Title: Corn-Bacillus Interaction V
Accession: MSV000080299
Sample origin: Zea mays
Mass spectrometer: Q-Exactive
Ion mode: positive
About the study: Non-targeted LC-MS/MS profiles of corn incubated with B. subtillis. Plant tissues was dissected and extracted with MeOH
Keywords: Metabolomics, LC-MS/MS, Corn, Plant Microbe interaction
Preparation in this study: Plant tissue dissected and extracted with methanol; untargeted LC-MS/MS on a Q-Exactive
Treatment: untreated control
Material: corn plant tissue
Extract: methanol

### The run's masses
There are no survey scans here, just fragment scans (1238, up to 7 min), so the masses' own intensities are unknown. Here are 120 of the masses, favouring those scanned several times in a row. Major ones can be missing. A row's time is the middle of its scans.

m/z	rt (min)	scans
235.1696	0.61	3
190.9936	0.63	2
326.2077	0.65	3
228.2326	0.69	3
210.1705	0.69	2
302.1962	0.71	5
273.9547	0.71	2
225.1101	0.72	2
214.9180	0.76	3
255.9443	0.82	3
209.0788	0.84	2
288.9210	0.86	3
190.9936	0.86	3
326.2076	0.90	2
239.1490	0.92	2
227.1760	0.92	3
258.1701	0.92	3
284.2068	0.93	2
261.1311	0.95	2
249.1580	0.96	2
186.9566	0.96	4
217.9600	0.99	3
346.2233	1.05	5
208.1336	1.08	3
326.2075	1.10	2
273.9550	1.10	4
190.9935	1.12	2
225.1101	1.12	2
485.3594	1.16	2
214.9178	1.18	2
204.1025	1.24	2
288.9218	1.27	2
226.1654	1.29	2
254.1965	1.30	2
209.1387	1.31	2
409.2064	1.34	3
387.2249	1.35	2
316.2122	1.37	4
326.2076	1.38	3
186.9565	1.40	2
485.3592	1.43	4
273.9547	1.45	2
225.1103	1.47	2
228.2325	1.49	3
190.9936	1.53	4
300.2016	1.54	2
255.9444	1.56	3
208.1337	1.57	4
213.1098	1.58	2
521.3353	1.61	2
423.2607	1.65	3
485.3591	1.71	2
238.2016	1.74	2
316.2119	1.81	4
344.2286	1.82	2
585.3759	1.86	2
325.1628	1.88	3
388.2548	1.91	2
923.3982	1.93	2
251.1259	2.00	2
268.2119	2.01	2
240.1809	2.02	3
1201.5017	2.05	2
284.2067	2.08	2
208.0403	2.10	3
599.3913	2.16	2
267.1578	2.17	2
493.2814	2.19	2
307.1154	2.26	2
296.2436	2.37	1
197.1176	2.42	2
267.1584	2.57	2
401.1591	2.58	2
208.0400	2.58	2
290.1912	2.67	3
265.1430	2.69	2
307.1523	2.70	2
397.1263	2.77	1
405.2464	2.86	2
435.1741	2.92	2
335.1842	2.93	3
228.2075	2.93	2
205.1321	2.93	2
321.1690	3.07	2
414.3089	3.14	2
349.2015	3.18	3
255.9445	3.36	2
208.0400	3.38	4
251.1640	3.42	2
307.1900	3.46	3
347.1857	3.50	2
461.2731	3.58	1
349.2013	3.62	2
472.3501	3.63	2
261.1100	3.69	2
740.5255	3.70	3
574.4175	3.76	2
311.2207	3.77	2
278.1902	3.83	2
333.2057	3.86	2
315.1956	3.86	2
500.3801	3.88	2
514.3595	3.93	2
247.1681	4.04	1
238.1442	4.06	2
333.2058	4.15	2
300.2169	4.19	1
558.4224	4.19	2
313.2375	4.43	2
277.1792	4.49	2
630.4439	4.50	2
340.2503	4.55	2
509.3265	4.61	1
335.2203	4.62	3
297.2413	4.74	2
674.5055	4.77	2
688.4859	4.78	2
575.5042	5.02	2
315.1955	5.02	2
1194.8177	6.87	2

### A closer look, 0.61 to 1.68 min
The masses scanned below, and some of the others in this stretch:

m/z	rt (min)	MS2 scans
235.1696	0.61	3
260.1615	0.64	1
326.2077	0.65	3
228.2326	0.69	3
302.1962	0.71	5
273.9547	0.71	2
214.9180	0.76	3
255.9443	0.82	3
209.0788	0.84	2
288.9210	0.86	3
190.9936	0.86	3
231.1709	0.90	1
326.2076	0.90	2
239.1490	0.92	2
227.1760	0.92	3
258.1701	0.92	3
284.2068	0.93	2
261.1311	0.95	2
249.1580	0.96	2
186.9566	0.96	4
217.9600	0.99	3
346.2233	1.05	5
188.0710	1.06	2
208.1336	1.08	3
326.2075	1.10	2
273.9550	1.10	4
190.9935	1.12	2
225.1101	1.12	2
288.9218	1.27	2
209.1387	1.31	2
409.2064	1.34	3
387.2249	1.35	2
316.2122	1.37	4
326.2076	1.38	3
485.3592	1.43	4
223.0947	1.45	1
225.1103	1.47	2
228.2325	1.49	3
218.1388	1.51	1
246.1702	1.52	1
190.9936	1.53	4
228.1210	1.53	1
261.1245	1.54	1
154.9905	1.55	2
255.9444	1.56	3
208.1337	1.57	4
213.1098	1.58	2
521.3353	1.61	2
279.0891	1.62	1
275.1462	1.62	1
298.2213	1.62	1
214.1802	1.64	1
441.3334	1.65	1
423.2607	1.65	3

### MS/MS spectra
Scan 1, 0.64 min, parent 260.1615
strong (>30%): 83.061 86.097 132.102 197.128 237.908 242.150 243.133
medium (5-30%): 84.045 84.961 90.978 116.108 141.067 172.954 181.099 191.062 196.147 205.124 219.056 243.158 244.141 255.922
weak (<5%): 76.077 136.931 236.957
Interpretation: Ion C11H22N3O4+, likely [M+H]+ of C11H21N3O4; structure open. (p = 0.99). Likely class: Carboxylic acids and derivatives.
Fragment ions:
  m/z 243.133 C11H19N2O4+ (loss of NH3)
  m/z 242.150 C11H20N3O3+ (loss of H2O)
  m/z 197.128 C10H17N2O2+ (loss of CH5NO2)
  m/z 141.067 C6H9N2O2+
  m/z 132.102 C6H14NO2+
  m/z 116.108 C6H14NO+
  m/z 86.097 C5H12N+
  m/z 84.045 C4H6NO+
  m/z 83.061 C4H7N2+
  m/z 76.077 C3H10NO+

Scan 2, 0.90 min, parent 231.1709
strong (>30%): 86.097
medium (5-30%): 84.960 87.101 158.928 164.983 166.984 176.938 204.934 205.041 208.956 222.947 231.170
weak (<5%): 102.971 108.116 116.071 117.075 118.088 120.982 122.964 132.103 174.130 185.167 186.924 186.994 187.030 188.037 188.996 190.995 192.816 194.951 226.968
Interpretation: Ion C11H23N2O3+, likely [M+H]+ of C11H22N2O3; structure open. (p = 0.94). Likely class: Carboxylic acids and derivatives.
Fragment ions:
  m/z 231.170 C11H23N2O3+ (precursor)
  m/z 86.097 C5H12N+

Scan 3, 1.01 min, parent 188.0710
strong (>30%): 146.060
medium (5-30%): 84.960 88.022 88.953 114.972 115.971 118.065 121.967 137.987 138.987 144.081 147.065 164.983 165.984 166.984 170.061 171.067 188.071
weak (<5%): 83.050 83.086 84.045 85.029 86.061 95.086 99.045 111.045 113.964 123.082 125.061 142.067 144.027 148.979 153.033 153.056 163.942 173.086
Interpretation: Composition C11H10NO2+; not identified further. (p = 1.00).
Fragment ions:
  m/z 188.071 C11H10NO2+ (precursor)
  m/z 146.060 C9H8NO+ (loss of C2H2O)
  m/z 144.081 C10H10N+ (loss of CO2)
  m/z 118.065 C8H8N+ (loss of C3H2O2)

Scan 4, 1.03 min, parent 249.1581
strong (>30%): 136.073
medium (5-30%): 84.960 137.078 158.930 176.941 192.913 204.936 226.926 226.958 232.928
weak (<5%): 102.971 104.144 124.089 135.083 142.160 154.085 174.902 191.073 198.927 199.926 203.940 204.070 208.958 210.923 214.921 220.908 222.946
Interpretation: Composition C12H22N2NaO2+; not identified further. (p = 0.98).
Fragment ions:
  m/z 136.073 C6H11NNaO+

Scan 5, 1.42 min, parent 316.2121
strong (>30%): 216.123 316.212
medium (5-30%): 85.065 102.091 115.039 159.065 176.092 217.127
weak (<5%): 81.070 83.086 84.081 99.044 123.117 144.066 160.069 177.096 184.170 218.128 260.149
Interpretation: Tentatively COC(=O)CCC(=O)OCCN1C(C)(C)CC(O)CC1(C)C (C16H29NO5, [M+H]+). (p = 0.66).
Candidates for C16H29NO5 [M+H]+, with the chance of each:
  COC(=O)CCC(=O)OCCN1C(C)(C)CC(O)CC1(C)C, p=0.66
  C=C(CC(=O)OC)OOCCN1C(C)(C)CC(O)CC1(C)C, p=0.06
  COC(=O)CCC(=O)OCCN1C(C)(C)CCC(O)C1(C)C, p=0.03
  not listed, p=0.25
Fragment ions:
  m/z 316.212 C16H30NO5+ (precursor)
  m/z 216.123 C10H18NO4+
  m/z 176.092 C7H14NO4+
  m/z 159.065 C7H11O4+
  m/z 123.117 C9H15+
  m/z 115.039 C5H7O3+
  m/z 102.091 C5H12NO+
  m/z 99.044 C5H7O2+
  m/z 85.065 C5H9O+
  m/z 84.081 C5H10N+

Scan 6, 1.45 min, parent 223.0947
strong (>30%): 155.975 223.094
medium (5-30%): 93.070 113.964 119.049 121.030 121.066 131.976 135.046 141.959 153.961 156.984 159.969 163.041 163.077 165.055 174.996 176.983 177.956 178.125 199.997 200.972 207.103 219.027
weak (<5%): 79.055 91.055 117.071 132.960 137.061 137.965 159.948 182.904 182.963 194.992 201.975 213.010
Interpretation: Ion formula probably C10H16NaO4+. This scan alone may not settle the call. Much of the strong signal is not assigned to this ion.

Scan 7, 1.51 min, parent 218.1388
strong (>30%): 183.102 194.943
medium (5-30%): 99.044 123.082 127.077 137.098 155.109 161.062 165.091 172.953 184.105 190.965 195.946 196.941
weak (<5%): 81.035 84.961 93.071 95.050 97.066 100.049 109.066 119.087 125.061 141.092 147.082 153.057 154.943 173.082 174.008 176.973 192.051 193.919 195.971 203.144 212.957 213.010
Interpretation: Ion C10H20NO4+, likely [M+NH4]+ of C10H16O4; structure open. This scan alone may not settle the call. (p = 0.93).
Fragment ions:
  m/z 183.102 C10H15O3+ (loss of H2O + NH3)
  m/z 165.091 C10H13O2+ (loss of 2 H2O + NH3)
  m/z 99.044 C5H7O2+

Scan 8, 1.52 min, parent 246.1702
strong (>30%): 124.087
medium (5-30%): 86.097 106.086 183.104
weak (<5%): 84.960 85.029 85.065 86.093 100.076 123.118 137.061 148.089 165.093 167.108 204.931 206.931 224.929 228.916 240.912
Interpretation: Ion formula probably C12H24NO4+. This spectrum alone may not be enough to confirm it.

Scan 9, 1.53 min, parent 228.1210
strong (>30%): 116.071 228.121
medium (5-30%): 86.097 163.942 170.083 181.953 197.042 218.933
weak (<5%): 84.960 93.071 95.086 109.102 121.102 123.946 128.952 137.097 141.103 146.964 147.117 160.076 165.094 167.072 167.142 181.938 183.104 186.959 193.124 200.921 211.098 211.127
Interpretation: Small ions: 116.071 C5H10NO2+, 86.097 C5H12N+.

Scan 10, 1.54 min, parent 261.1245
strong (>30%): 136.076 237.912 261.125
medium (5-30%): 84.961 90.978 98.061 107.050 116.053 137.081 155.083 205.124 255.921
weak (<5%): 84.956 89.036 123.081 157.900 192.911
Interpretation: [M+H]+ of C14H16N2O3; probably cyclo(tyrosyl-prolyl), O=C1NC(Cc2ccc(O)cc2)C(=O)N2CCCC12 or a near isomer. (p = 0.80). Likely class: Carboxylic acids and derivatives.
Fragment ions:
  m/z 261.125 C14H17N2O3+ (precursor)
  m/z 136.076 C8H10NO+
  m/z 123.081 C8H11O+
  m/z 107.050 C7H7O+

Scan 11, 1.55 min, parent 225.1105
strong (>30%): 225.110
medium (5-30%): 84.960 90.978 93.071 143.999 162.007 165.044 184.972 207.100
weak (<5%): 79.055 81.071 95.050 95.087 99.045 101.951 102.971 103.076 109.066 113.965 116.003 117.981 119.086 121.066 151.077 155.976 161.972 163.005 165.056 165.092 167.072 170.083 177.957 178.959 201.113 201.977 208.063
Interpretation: Ion formula probably C10H18NaO4+. This scan alone may not settle the call.

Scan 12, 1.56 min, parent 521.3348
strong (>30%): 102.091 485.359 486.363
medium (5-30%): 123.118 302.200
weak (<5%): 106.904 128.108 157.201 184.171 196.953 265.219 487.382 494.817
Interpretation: Losses from the precursor: HCl to 485.359. Small ions: 123.118 C9H15+, 102.091 C5H12NO+.

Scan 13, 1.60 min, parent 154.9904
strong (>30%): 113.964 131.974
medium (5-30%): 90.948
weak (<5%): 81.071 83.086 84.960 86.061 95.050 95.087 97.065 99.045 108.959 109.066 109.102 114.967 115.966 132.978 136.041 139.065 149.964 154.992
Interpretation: Reads as iron adduct ion (FeC4H7N2O+). (p = 0.92)

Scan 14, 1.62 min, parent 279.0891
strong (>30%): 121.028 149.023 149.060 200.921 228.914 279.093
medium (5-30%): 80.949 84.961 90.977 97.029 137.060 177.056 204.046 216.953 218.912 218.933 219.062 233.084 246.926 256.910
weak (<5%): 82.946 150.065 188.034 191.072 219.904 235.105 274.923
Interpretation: Losses from the precursor: CH2O2 to 233.084. Small ions: 137.060 C8H9O2+, 97.029 C5H5O2+.

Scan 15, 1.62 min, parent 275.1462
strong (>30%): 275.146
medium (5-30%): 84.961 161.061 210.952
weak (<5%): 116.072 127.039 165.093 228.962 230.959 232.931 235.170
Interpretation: Ion formula probably C11H24NaO6+. This ion alone may not settle the call.

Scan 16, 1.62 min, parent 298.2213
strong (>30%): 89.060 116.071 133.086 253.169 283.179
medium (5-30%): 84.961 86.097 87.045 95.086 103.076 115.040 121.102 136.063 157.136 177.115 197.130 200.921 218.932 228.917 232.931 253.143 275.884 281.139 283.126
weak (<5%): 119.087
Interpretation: Ion formula probably C13H32NO6+. This scan alone may not settle the call. (p = 0.73).
Fragment ions:
  m/z 133.086 C6H13O3+
  m/z 115.040 C5H7O3+
  m/z 103.076 C5H11O2+
  m/z 95.086 C7H11+
  m/z 89.060 C4H9O2+
  m/z 87.045 C4H7O2+

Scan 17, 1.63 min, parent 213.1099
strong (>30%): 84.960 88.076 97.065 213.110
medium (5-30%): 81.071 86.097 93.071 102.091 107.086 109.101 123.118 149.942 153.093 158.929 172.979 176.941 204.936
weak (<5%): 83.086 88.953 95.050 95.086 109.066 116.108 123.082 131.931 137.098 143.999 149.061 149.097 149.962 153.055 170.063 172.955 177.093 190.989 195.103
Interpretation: Small ions: 153.055 C8H9O3+, 102.091 C5H12NO+, 88.076 C4H10NO+, 83.086 C6H11+.

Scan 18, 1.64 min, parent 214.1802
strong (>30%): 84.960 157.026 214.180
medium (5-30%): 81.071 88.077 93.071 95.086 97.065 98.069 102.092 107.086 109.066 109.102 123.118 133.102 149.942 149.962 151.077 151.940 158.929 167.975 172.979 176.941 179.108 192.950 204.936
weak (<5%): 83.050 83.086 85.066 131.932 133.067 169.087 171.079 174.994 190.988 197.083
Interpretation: Composition C12H24NO2+; not identified further.

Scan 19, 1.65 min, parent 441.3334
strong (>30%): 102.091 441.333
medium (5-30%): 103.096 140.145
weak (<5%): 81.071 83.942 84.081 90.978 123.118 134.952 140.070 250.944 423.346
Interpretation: Ion C24H45N2O5+, likely [M+H]+ of C24H44N2O5; structure open. (p = 0.88). Likely class: Piperidines.
Candidates for C24H44N2O5 [M+H]+, with the chance of each:
  CC1(C)CC(OC(=O)CCC(=O)OC2CC(C)(C)N(CCO)C(C)(C)C2)CC(C)(C)N1 (in silico), p=0.16
  not listed, p=0.84
Fragment ions:
  m/z 441.333 C24H45N2O5+ (precursor)
  m/z 140.070 C7H10NO2+
  m/z 102.091 C5H12NO+
  m/z 84.081 C5H10N+
  m/z 81.071 C6H9+

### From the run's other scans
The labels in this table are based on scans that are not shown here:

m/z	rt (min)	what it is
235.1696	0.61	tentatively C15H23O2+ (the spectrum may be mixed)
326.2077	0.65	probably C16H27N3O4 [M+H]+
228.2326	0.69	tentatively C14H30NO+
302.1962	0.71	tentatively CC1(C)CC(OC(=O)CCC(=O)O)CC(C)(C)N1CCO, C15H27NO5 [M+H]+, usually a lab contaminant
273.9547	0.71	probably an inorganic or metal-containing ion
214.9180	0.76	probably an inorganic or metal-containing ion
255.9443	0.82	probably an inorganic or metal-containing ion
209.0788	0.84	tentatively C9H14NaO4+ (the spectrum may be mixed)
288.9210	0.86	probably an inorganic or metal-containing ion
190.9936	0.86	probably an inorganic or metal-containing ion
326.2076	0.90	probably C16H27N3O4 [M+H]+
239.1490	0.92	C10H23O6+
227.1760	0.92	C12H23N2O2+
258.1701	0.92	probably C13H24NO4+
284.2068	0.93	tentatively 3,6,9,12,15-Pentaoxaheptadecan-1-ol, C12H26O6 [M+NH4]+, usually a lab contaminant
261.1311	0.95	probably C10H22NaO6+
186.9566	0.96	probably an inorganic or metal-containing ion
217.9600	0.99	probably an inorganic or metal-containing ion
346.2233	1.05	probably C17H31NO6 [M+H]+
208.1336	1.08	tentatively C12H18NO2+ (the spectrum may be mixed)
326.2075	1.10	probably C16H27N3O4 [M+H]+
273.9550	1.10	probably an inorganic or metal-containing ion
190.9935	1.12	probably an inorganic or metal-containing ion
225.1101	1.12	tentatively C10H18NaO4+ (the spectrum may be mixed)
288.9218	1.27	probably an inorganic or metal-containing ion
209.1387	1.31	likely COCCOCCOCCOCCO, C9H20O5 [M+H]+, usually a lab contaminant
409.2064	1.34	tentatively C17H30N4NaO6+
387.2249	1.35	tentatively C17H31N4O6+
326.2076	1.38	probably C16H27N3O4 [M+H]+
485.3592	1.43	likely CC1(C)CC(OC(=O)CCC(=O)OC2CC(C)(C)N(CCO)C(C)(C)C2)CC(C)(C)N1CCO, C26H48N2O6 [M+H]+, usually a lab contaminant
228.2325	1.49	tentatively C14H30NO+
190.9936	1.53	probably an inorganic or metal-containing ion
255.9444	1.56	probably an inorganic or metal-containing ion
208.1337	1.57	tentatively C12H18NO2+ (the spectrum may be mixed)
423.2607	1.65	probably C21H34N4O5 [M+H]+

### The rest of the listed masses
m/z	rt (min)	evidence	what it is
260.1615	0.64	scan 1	probably C11H21N3O4 [M+H]+
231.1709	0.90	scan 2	probably C11H22N2O3 [M+H]+
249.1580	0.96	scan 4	C12H22N2NaO2+
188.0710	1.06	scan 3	C11H10NO2+
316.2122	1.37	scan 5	tentatively COC(=O)CCC(=O)OCCN1C(C)(C)CC(O)CC1(C)C, C16H29NO5 [M+H]+, usually a lab contaminant
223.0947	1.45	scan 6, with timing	probably [M+Na]+ of the molecule that gives 218.1388 (C10H16O4)
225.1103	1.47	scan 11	tentatively C10H18NaO4+
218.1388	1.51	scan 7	probably C10H16O4 [M+NH4]+
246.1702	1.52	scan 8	tentatively C12H24NO4+
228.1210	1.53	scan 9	not assigned
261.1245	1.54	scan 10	likely cyclo(tyrosyl-prolyl) or an isomer, C14H16N2O3 [M+H]+
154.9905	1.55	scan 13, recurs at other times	probably an iron adduct ion (perhaps background, or a peak's tail)
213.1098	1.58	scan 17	not assigned
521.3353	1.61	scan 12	not assigned
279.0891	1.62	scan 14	not assigned
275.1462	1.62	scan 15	tentatively C11H24NaO6+
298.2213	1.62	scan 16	tentatively C13H32NO6+
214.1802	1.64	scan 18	probably C12H24NO2+
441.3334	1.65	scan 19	probably C24H44N2O5 [M+H]+

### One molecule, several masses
- At 1.51 min, 2 masses probably come from one molecule, C10H16O4: 218.1388 [M+NH4]+ and 223.0947 [M+Na]+.